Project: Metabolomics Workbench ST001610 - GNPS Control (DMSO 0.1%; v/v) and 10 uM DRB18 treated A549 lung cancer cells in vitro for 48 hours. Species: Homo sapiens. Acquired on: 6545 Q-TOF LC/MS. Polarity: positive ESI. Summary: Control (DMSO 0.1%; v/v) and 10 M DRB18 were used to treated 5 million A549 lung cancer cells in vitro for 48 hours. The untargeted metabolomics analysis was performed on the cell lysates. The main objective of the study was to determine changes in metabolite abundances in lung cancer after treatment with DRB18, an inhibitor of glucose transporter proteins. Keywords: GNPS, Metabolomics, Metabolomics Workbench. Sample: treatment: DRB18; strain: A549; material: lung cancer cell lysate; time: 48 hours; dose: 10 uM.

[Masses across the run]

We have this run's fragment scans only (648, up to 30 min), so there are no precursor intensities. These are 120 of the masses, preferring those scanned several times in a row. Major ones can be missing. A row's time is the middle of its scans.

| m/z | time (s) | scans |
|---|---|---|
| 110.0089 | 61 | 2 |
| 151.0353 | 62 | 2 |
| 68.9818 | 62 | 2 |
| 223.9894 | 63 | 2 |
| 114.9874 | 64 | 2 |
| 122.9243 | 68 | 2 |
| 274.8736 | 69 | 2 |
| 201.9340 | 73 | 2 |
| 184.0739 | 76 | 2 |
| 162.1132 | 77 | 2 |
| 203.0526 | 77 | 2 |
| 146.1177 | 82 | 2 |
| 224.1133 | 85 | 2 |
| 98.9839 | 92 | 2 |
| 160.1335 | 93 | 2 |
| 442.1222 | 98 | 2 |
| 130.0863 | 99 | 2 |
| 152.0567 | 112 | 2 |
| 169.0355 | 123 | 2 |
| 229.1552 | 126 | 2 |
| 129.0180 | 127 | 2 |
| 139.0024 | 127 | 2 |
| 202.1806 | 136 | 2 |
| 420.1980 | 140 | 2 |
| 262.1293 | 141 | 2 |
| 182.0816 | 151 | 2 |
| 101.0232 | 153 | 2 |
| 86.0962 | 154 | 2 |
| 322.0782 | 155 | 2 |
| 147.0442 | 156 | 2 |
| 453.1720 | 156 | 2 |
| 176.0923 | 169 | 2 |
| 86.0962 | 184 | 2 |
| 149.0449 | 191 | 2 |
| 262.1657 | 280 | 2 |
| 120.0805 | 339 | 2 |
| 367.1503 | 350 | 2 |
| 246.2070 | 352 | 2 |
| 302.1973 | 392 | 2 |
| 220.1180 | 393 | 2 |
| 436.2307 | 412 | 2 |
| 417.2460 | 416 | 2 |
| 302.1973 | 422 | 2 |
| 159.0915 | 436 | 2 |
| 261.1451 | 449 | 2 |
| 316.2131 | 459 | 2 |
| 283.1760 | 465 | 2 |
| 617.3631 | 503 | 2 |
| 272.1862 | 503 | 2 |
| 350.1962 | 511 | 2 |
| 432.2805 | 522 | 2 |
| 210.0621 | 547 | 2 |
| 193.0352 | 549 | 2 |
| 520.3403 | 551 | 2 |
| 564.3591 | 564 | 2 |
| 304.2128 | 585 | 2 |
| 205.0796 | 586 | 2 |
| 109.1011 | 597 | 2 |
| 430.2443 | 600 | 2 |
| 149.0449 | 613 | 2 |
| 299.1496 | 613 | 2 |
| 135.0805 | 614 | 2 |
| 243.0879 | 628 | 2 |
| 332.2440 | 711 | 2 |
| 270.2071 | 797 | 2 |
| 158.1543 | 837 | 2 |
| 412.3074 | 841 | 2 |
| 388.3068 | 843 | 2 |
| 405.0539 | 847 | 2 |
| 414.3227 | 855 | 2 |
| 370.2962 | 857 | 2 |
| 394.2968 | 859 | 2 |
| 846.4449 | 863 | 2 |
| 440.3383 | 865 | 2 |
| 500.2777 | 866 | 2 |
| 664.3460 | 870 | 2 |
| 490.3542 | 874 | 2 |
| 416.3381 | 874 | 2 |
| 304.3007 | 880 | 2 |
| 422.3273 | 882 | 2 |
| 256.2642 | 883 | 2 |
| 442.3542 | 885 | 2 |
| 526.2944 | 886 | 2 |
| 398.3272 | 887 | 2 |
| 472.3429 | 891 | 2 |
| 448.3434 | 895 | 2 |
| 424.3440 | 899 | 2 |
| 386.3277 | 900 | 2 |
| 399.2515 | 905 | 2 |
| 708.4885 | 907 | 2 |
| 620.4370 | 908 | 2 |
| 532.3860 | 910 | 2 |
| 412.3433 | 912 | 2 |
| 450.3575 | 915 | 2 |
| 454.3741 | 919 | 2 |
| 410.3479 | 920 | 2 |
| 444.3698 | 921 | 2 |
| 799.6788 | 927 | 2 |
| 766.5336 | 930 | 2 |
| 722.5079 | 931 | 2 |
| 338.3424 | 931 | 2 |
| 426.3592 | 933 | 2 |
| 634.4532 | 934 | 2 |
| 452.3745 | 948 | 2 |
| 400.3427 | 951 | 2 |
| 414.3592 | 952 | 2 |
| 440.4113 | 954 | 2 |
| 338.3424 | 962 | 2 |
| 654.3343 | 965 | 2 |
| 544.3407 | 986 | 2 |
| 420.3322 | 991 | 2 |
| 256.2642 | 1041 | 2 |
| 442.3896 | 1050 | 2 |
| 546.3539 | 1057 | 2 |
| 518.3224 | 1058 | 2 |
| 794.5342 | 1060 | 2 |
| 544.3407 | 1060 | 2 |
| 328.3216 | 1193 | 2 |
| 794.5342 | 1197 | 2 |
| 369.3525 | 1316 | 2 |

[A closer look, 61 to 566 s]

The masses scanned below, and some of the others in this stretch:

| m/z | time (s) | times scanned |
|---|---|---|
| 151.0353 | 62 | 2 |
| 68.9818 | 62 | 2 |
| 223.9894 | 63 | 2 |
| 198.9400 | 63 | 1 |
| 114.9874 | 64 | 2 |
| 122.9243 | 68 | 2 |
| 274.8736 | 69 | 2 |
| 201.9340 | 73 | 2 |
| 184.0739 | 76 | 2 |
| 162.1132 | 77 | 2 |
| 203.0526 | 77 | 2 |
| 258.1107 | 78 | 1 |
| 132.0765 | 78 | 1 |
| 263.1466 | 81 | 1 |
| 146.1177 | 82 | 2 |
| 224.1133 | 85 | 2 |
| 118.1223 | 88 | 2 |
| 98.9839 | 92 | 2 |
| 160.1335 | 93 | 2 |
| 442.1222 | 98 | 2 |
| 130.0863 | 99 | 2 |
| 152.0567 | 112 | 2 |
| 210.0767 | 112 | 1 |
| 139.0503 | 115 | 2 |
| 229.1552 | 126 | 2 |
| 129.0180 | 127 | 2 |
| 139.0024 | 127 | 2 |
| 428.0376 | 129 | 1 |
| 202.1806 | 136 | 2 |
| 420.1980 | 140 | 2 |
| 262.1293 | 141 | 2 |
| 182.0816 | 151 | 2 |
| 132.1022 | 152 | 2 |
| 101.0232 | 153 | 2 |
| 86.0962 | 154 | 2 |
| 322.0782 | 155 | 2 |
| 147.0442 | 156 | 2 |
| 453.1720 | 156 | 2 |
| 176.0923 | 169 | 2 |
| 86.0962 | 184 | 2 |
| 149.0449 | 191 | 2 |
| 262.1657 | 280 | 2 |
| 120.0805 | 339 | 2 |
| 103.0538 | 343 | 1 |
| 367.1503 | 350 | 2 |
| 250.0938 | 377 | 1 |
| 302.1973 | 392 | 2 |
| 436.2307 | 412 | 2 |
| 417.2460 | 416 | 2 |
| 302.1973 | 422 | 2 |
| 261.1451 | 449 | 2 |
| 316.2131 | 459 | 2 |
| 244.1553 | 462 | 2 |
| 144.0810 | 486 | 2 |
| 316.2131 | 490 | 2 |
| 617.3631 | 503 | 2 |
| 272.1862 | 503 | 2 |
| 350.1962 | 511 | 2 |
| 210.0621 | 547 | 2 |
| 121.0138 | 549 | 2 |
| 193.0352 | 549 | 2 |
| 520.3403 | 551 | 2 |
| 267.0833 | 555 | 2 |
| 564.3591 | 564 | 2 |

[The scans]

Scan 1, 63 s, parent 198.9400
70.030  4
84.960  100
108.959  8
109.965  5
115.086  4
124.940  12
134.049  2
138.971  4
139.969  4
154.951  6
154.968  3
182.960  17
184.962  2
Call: Reads as inorganic or metal-containing ion. Estimated probability 0.80.

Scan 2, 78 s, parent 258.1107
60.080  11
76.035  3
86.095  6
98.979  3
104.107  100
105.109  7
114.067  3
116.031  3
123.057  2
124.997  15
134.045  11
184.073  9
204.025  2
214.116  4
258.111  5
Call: [M]+, C8H21NO6P, C[N+](C)(C)CCOP(=O)(O)OCC(O)CO, Glycero-3-phosphocholine [level 2].
Assigned peaks: 60.080: C3H10N+; 104.107: C5H14NO+; 184.073: C5H15NO4P+ loss of C3H6O2; 258.111: precursor

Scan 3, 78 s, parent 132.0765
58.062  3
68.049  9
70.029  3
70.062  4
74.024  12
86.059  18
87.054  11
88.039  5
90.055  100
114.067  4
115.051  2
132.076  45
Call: [M+H]+ of C4H9N3O2, probably Creatine, CN(CC(=O)O)C(=N)N. Estimated probability 0.85.
Chance of each structure for C4H9N3O2 [M+H]+: Creatine, CN(CC(=O)O)C(=N)N, p=85%; something else, p=15%
Assigned peaks: 74.024: C2H4NO2+ loss of C2H6N2; 88.039: C3H6NO2+ loss of CH4N2; 90.055: C3H8NO2+ loss of CH2N2; 114.067: C4H8N3O+ loss of H2O; 132.076: precursor

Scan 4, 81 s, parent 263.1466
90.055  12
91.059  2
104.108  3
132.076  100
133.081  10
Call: Elutes with scan 3, and the two masses fit one molecule, C4H9N3O2, as [M+H]+ there and [2M+H]+ here. That would make the ion C8H19N6O4+.
Assigned peaks: 90.055: C3H8NO2+; 132.076: C4H10N3O2+

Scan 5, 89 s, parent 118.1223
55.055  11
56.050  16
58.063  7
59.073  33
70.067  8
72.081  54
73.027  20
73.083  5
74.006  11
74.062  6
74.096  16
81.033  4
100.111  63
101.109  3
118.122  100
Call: Ion C6H16NO+, likely [M+H]+ of C6H15NO; structure open. Estimated probability 0.93.
Chance of each structure for C6H15NO [M+H]+: N,N-Diethylethanolamine, CCN(CC)CCO, p=36%; 3-(ethylamino)butan-2-ol, CCNC(C)C(C)O, p=7%; something else, p=57%
Assigned peaks: 55.055: C4H7+; 56.050: C3H6N+; 72.081: C4H10N+ loss of C2H6O; 74.096: C4H12N+ loss of C2H4O; 100.111: C6H14N+ loss of H2O; 118.122: precursor

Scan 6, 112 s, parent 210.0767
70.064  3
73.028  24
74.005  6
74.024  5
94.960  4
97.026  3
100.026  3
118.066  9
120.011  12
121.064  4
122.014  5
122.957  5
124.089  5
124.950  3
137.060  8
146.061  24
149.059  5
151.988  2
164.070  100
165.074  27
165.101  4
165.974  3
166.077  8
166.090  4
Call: Ion C10H12NO4+, likely [M+H]+ of C10H11NO4; structure open. Estimated probability 0.79.
Chance of each structure for C10H11NO4 [M+H]+: O=C(O)C1Cc2cc(O)c(O)cc2CN1, p=16%; 7,8-dihydroxy-1,2,3,4-tetrahydroisoquinoline-3-carboxylate, O=C(O)C1Cc2ccc(O)c(O)c2CN1, p=14%; 2-amino-3-(1-carboxyethyl)benzoic acid, CC(C(=O)O)c1cccc(C(=O)O)c1N, p=4%; something else, p=66%
Assigned peaks: 73.028: C3H5O2+; 74.024: C2H4NO2+; 118.066: C8H8N+ loss of C2H4O4; 121.064: C8H9O+ loss of C2H3NO3; 137.060: C8H9O2+ loss of C2H3NO2; 149.059: C9H9O2+ loss of CH3NO2; 164.070: C9H10NO2+ loss of CH2O2

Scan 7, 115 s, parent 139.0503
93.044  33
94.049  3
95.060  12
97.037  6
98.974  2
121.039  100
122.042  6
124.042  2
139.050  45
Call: Tentative composition C6H7N2O2+. The call may need more than this one scan. Estimated probability 0.59.
Chance of each structure for C6H6N2O2 [M+H]+: Urocanic acid, O=C(O)C=Cc1cnc[nH]1, p=48%; something else, p=52%
Assigned peaks: 93.044: C5H5N2+ loss of CH2O2; 95.060: C5H7N2+ loss of CO2; 121.039: C6H5N2O+ loss of H2O; 139.050: precursor

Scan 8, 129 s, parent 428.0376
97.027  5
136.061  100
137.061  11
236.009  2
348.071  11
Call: Level 2: Adenosine 5'-diphosphate | C10H15N5O10P2 | [M+H]+ | Nc1ncnc2c1ncn2C1OC(COP(=O)(O)OP(=O)(O)O)C(O)C1O Alternative with the same formula: Adenosine 3',5'-diphosphate (Nc1ncnc2c1ncn2C1OC(COP(=O)(O)O)C(OP(=O)(O)O)C1O).
Assigned peaks: 136.061: C5H6N5+

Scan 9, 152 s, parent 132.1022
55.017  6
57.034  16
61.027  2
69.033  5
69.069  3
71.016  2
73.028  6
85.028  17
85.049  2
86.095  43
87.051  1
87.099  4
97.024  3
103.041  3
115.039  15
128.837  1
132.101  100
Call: Ion C6H14NO2+, likely [M+H]+ of C6H13NO2; structure open. Estimated probability 0.91. Likely class: Carboxylic acids and derivatives.
Assigned peaks: 55.017: C3H3O+; 57.034: C3H5O+ loss of C3H9NO; 69.033: C4H5O+; 69.069: C5H9+ loss of CH5NO2; 73.028: C3H5O2+ loss of C3H9N; 86.095: C5H12N+ loss of CH2O2; 132.101: precursor

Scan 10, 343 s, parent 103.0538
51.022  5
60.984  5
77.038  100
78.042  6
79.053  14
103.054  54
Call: Ion formula C8H7+; adduct and structure open. Estimated probability 0.91.
Assigned peaks: 51.022: C4H3+ loss of C4H4; 77.038: C6H5+ loss of C2H2; 103.054: precursor

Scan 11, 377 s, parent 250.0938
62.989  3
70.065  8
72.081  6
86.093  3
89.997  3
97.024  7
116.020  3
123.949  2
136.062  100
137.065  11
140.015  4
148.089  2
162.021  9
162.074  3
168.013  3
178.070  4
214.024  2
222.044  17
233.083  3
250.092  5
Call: By mass alone: 136.062 C5H6N5+, 72.081 C4H10N+, 70.065 C4H8N+. Candidate ion formulas, none certain: C10H12N5O3+, score 0.13. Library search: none.

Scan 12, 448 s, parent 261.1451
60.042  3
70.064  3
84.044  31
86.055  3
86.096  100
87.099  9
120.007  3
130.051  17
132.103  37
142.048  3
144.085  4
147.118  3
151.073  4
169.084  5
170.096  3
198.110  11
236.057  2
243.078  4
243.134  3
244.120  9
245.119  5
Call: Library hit: gamma-Glutamylleucine; C11H20N2O5; [M+H]+; CC(C)CC(N=C(O)CCC(N)C(=O)O)C(=O)O. No standard was run, so an isomer is possible.
Assigned peaks: 84.044: C4H6NO+; 86.096: C5H12N+; 243.134: C11H19N2O4+ loss of H2O

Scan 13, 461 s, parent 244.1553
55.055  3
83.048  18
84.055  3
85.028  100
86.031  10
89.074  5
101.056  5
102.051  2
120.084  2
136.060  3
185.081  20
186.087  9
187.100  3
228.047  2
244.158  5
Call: Ion formula C12H22NO4+; adduct and structure open. Estimated probability 1.00.
Assigned peaks: 85.028: C4H5O2+; 185.081: C9H13O4+ loss of C3H9N

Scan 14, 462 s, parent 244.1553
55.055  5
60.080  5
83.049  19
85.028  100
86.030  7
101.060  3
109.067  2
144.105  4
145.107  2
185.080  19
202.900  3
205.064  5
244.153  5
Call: [M]+ of CAR 5:1, C12H22NO4; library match, given at the level the spectrum supports.
Assigned peaks: 55.055: C4H7+; 60.080: C3H10N+; 83.049: C5H7O+; 85.028: C4H5O2+; 101.060: C5H9O2+; 185.080: C9H13O4+ loss of C3H9N; 244.153: precursor

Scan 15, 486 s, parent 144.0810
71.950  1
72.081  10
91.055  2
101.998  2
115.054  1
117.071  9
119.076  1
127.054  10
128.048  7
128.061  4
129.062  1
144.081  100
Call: Ion formula C10H10N+; adduct and structure open. Estimated probability 1.00.
Assigned peaks: 91.055: C7H7+ loss of C3H3N; 115.054: C9H7+ loss of CH3N; 117.071: C9H9+ loss of HCN; 127.054: C10H7+ loss of NH3; 128.061: C10H8+•; 144.081: precursor

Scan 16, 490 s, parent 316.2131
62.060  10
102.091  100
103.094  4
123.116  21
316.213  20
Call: Ion C16H30NO5+, likely [M+H]+ of C16H29NO5; structure open. Estimated probability 0.91.
Chance of each structure for C16H29NO5 [M+H]+: COC(=O)CCC(=O)OCCN1C(C)(C)CC(O)CC1(C)C, p=11%; CC1(C)CC(OC(=O)CCCC(=O)O)CC(C)(C)N1CCO (in silico), p=3%; COC(=O)CCC(=O)OC1CC(C)(C)N(CCO)C(C)(C)C1 (in silico), p=3%; something else, p=83%
Assigned peaks: 62.060: C2H8NO+; 102.091: C5H12NO+; 123.116: C9H15+; 316.213: precursor

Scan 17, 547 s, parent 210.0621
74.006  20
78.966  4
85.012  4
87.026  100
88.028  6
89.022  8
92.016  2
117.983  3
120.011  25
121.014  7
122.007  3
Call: Ion C7H16NO2S2+, likely [M+H]+ of C7H15NO2S2; structure open. Estimated probability 0.95.
Chance of each structure for C7H15NO2S2 [M+H]+: 2-amino-3-(butyldisulfanyl)propanoic acid, CCCCSSCC(N)C(=O)O, p=38%; 2-amino-3-(3-methylsulfanylpropylsulfanyl)propanoic acid, CSCCCSCC(N)C(=O)O, p=12%; CC(C)CSSCC(N)C(=O)O (in silico), p=6%; something else, p=44%
Assigned peaks: 74.006: C2H4NS+; 87.026: C4H7S+; 120.011: C3H6NO2S+ loss of C4H10S

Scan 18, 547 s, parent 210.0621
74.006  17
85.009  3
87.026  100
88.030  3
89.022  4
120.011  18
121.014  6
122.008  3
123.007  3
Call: Ion C7H16NO2S2+, likely [M+H]+ of C7H15NO2S2; structure open. Estimated probability 0.94.
Chance of each structure for C7H15NO2S2 [M+H]+: 2-amino-3-(butyldisulfanyl)propanoic acid, CCCCSSCC(N)C(=O)O, p=38%; 2-amino-3-(3-methylsulfanylpropylsulfanyl)propanoic acid, CSCCCSCC(N)C(=O)O, p=12%; CC(C)CSSCC(N)C(=O)O (in silico), p=6%; something else, p=44%
Assigned peaks: 74.006: C2H4NS+; 87.026: C4H7S+; 120.011: C3H6NO2S+ loss of C4H10S

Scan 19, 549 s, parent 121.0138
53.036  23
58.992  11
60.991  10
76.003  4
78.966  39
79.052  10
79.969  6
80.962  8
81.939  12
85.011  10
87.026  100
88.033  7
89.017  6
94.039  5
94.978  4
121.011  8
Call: Mass differences fit H2S to 87.026, C3H6 to 78.966, C2H4O2 to 60.991. No confident formula. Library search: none.

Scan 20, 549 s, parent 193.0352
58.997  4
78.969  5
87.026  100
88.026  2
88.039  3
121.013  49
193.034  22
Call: Tentative composition C7H13O2S2+. Estimated probability 0.62.
Assigned peaks: 87.026: C4H7S+; 121.013: C4H9S2+ loss of C3H4O2; 193.034: precursor

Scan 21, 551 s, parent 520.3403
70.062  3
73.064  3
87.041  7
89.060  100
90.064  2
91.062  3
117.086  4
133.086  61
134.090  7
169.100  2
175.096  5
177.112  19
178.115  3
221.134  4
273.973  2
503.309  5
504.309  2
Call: By mass alone: 133.086 C6H13O3+, 89.060 C4H9O2+. No confident formula. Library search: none.

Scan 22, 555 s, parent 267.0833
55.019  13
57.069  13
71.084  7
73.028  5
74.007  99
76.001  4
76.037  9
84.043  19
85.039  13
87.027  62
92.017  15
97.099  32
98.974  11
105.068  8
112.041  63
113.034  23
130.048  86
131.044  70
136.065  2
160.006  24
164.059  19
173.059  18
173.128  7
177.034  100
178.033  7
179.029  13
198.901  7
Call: By mass alone: 113.034 C4H5N2O2+, 73.028 C3H5O2+. No confident formula. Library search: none.

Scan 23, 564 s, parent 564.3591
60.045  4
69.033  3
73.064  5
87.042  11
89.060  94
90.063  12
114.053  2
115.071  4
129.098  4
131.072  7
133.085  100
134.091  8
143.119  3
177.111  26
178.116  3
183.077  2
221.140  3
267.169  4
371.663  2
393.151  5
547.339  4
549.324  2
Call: C24H50O13, seen as [M+NH4]+; assigned to dodecaethylene glycol, OCCOCCOCCOCCOCCOCCOCCOCCOCCOCCOCCOCCO. Estimated probability 0.94.
Chance of each structure for C24H50O13 [M+NH4]+: dodecaethylene glycol, OCCOCCOCCOCCOCCOCCOCCOCCOCCOCCOCCOCCO, p=94%; something else, p=6%
Assigned peaks: 73.064: C4H9O+; 89.060: C4H9O2+ (*CCOCCO); 133.085: C6H13O3+ (*CCOCCOCCO); 177.111: C8H17O4+ (*CCOCCOCCOCCO)

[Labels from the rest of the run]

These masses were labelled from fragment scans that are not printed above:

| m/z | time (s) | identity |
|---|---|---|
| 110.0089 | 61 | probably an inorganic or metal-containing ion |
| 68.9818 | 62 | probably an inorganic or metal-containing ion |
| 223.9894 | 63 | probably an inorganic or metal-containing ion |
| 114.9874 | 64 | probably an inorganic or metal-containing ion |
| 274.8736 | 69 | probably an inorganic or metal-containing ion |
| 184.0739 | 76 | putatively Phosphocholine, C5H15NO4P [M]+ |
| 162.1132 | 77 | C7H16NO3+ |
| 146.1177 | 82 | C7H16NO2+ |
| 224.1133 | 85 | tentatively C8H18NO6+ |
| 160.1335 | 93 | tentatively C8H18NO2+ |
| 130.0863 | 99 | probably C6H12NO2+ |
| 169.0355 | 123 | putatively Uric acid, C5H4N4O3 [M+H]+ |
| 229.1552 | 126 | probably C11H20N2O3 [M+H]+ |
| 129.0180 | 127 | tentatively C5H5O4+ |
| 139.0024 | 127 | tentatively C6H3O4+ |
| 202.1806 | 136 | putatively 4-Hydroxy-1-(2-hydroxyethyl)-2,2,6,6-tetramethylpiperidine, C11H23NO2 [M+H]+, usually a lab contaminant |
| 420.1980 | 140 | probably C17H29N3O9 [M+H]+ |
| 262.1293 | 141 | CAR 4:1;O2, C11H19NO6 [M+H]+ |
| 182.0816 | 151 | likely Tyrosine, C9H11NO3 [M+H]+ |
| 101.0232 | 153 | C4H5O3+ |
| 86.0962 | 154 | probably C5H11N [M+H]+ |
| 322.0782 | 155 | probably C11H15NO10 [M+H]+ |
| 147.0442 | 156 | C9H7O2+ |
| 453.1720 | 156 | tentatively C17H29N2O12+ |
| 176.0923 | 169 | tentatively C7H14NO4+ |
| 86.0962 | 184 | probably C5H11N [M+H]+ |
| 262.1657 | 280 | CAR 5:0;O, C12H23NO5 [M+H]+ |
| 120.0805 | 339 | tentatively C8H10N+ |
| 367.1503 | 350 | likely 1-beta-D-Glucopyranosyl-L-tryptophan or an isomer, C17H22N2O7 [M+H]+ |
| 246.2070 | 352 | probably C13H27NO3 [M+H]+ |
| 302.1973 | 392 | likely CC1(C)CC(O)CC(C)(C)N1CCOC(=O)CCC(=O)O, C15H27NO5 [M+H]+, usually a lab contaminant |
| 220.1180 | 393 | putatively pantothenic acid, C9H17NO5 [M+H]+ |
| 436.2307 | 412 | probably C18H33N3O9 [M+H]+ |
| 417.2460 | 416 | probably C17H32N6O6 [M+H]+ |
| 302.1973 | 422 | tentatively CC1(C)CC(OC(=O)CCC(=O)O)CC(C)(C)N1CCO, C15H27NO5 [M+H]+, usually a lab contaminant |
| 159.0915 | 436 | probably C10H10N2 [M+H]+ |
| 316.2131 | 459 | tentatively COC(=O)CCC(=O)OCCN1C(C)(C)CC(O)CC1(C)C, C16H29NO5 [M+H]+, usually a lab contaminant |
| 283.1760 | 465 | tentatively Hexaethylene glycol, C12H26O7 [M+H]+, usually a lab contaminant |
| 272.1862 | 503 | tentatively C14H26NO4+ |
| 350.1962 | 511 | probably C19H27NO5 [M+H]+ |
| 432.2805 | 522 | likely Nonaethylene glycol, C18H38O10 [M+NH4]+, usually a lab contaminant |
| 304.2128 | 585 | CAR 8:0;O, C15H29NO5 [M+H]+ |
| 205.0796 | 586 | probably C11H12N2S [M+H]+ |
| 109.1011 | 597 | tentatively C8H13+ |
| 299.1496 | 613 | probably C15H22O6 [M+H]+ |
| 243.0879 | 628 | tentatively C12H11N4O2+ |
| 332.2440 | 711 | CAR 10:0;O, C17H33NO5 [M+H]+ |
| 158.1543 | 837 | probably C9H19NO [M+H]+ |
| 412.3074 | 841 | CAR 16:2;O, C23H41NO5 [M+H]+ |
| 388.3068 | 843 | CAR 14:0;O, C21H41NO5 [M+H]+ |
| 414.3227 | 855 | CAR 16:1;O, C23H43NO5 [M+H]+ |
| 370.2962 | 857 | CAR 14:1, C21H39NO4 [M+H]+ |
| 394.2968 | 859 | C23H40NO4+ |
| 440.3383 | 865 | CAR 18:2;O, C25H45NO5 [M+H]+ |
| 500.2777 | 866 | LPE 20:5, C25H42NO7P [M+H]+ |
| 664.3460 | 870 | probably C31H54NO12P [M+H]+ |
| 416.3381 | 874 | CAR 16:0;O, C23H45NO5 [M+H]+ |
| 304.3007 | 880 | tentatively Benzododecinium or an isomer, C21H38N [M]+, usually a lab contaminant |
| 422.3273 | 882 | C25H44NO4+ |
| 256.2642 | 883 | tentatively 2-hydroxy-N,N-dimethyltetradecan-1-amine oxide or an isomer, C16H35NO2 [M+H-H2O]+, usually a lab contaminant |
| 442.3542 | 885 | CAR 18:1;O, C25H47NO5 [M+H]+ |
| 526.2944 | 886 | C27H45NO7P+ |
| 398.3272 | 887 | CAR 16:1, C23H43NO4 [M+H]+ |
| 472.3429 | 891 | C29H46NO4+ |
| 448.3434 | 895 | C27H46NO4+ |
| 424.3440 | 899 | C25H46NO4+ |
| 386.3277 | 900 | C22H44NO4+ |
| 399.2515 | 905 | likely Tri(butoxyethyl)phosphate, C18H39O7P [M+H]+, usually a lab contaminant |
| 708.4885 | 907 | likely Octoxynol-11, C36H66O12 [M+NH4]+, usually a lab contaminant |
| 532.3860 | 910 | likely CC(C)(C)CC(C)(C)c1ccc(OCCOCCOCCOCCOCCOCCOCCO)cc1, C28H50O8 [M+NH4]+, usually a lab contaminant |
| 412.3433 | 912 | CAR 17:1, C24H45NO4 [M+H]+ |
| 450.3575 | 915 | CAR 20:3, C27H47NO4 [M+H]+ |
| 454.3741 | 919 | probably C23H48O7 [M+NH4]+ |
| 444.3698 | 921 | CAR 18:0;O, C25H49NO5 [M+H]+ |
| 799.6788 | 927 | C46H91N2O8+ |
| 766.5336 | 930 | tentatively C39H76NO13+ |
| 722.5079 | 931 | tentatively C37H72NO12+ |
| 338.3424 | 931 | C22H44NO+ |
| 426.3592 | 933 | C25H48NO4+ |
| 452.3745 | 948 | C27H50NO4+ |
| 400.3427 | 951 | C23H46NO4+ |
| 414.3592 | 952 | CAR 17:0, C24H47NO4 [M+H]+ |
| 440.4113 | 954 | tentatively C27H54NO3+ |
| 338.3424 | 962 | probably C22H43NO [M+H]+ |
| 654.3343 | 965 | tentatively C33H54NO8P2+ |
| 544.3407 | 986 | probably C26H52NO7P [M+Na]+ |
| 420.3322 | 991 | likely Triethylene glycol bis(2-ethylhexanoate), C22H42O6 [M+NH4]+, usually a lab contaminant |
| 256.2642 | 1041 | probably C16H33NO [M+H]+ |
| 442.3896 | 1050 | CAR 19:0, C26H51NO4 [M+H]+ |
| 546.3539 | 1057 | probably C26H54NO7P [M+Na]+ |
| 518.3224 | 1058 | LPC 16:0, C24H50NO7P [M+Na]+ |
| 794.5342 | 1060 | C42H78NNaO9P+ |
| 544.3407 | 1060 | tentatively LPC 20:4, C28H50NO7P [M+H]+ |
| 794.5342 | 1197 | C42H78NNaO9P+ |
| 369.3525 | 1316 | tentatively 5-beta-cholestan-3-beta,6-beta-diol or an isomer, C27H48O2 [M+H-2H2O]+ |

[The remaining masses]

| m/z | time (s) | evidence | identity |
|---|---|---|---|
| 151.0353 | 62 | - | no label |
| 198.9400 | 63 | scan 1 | probably an inorganic or metal-containing ion |
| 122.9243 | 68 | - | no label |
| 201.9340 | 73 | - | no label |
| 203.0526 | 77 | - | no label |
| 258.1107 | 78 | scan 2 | putatively Glycero-3-phosphocholine, C8H21NO6P [M]+ |
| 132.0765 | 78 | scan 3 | likely Creatine, C4H9N3O2 [M+H]+ |
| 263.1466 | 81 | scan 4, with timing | probably [2M+H]+ of the molecule that gives 132.0765 (likely Creatine) |
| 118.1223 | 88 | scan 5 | probably C6H15NO [M+H]+ |
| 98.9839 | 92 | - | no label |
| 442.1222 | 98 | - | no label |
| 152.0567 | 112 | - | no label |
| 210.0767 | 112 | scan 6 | probably C10H11NO4 [M+H]+ |
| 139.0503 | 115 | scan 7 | tentatively C6H7N2O2+ |
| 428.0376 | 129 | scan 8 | putatively Adenosine 5'-diphosphate or an isomer, C10H15N5O10P2 [M+H]+ |
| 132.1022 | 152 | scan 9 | probably C6H13NO2 [M+H]+ |
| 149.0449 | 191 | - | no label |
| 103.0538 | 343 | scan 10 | C8H7+ |
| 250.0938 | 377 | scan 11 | no label |
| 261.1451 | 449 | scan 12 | putatively gamma-Glutamylleucine or an isomer, C11H20N2O5 [M+H]+ |
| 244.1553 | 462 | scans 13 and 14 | putatively CAR 5:1, C12H22NO4 [M]+ |
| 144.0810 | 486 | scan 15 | C10H10N+ |
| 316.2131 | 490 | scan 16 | probably C16H29NO5 [M+H]+ |
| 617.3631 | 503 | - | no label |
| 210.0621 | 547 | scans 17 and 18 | probably C7H15NO2S2 [M+H]+ |
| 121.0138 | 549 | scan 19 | no label |
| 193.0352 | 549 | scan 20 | tentatively C7H13O2S2+ |
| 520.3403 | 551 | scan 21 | no label |
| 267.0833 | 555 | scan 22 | no label |
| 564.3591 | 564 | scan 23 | dodecaethylene glycol, C24H50O13 [M+NH4]+, usually a lab contaminant |
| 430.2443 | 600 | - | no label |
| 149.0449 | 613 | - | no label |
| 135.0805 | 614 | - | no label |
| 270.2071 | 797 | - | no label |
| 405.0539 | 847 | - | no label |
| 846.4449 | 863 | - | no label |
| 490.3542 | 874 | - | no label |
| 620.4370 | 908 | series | likely an ethoxylated polymer, in a series with steps of C2H4O |
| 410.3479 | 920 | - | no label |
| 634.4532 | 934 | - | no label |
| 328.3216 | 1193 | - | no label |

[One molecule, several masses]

- At 78 s, 2 masses probably come from one molecule, likely Creatine (C4H9N3O2): 132.0765 [M+H]+ and 263.1466 [2M+H]+.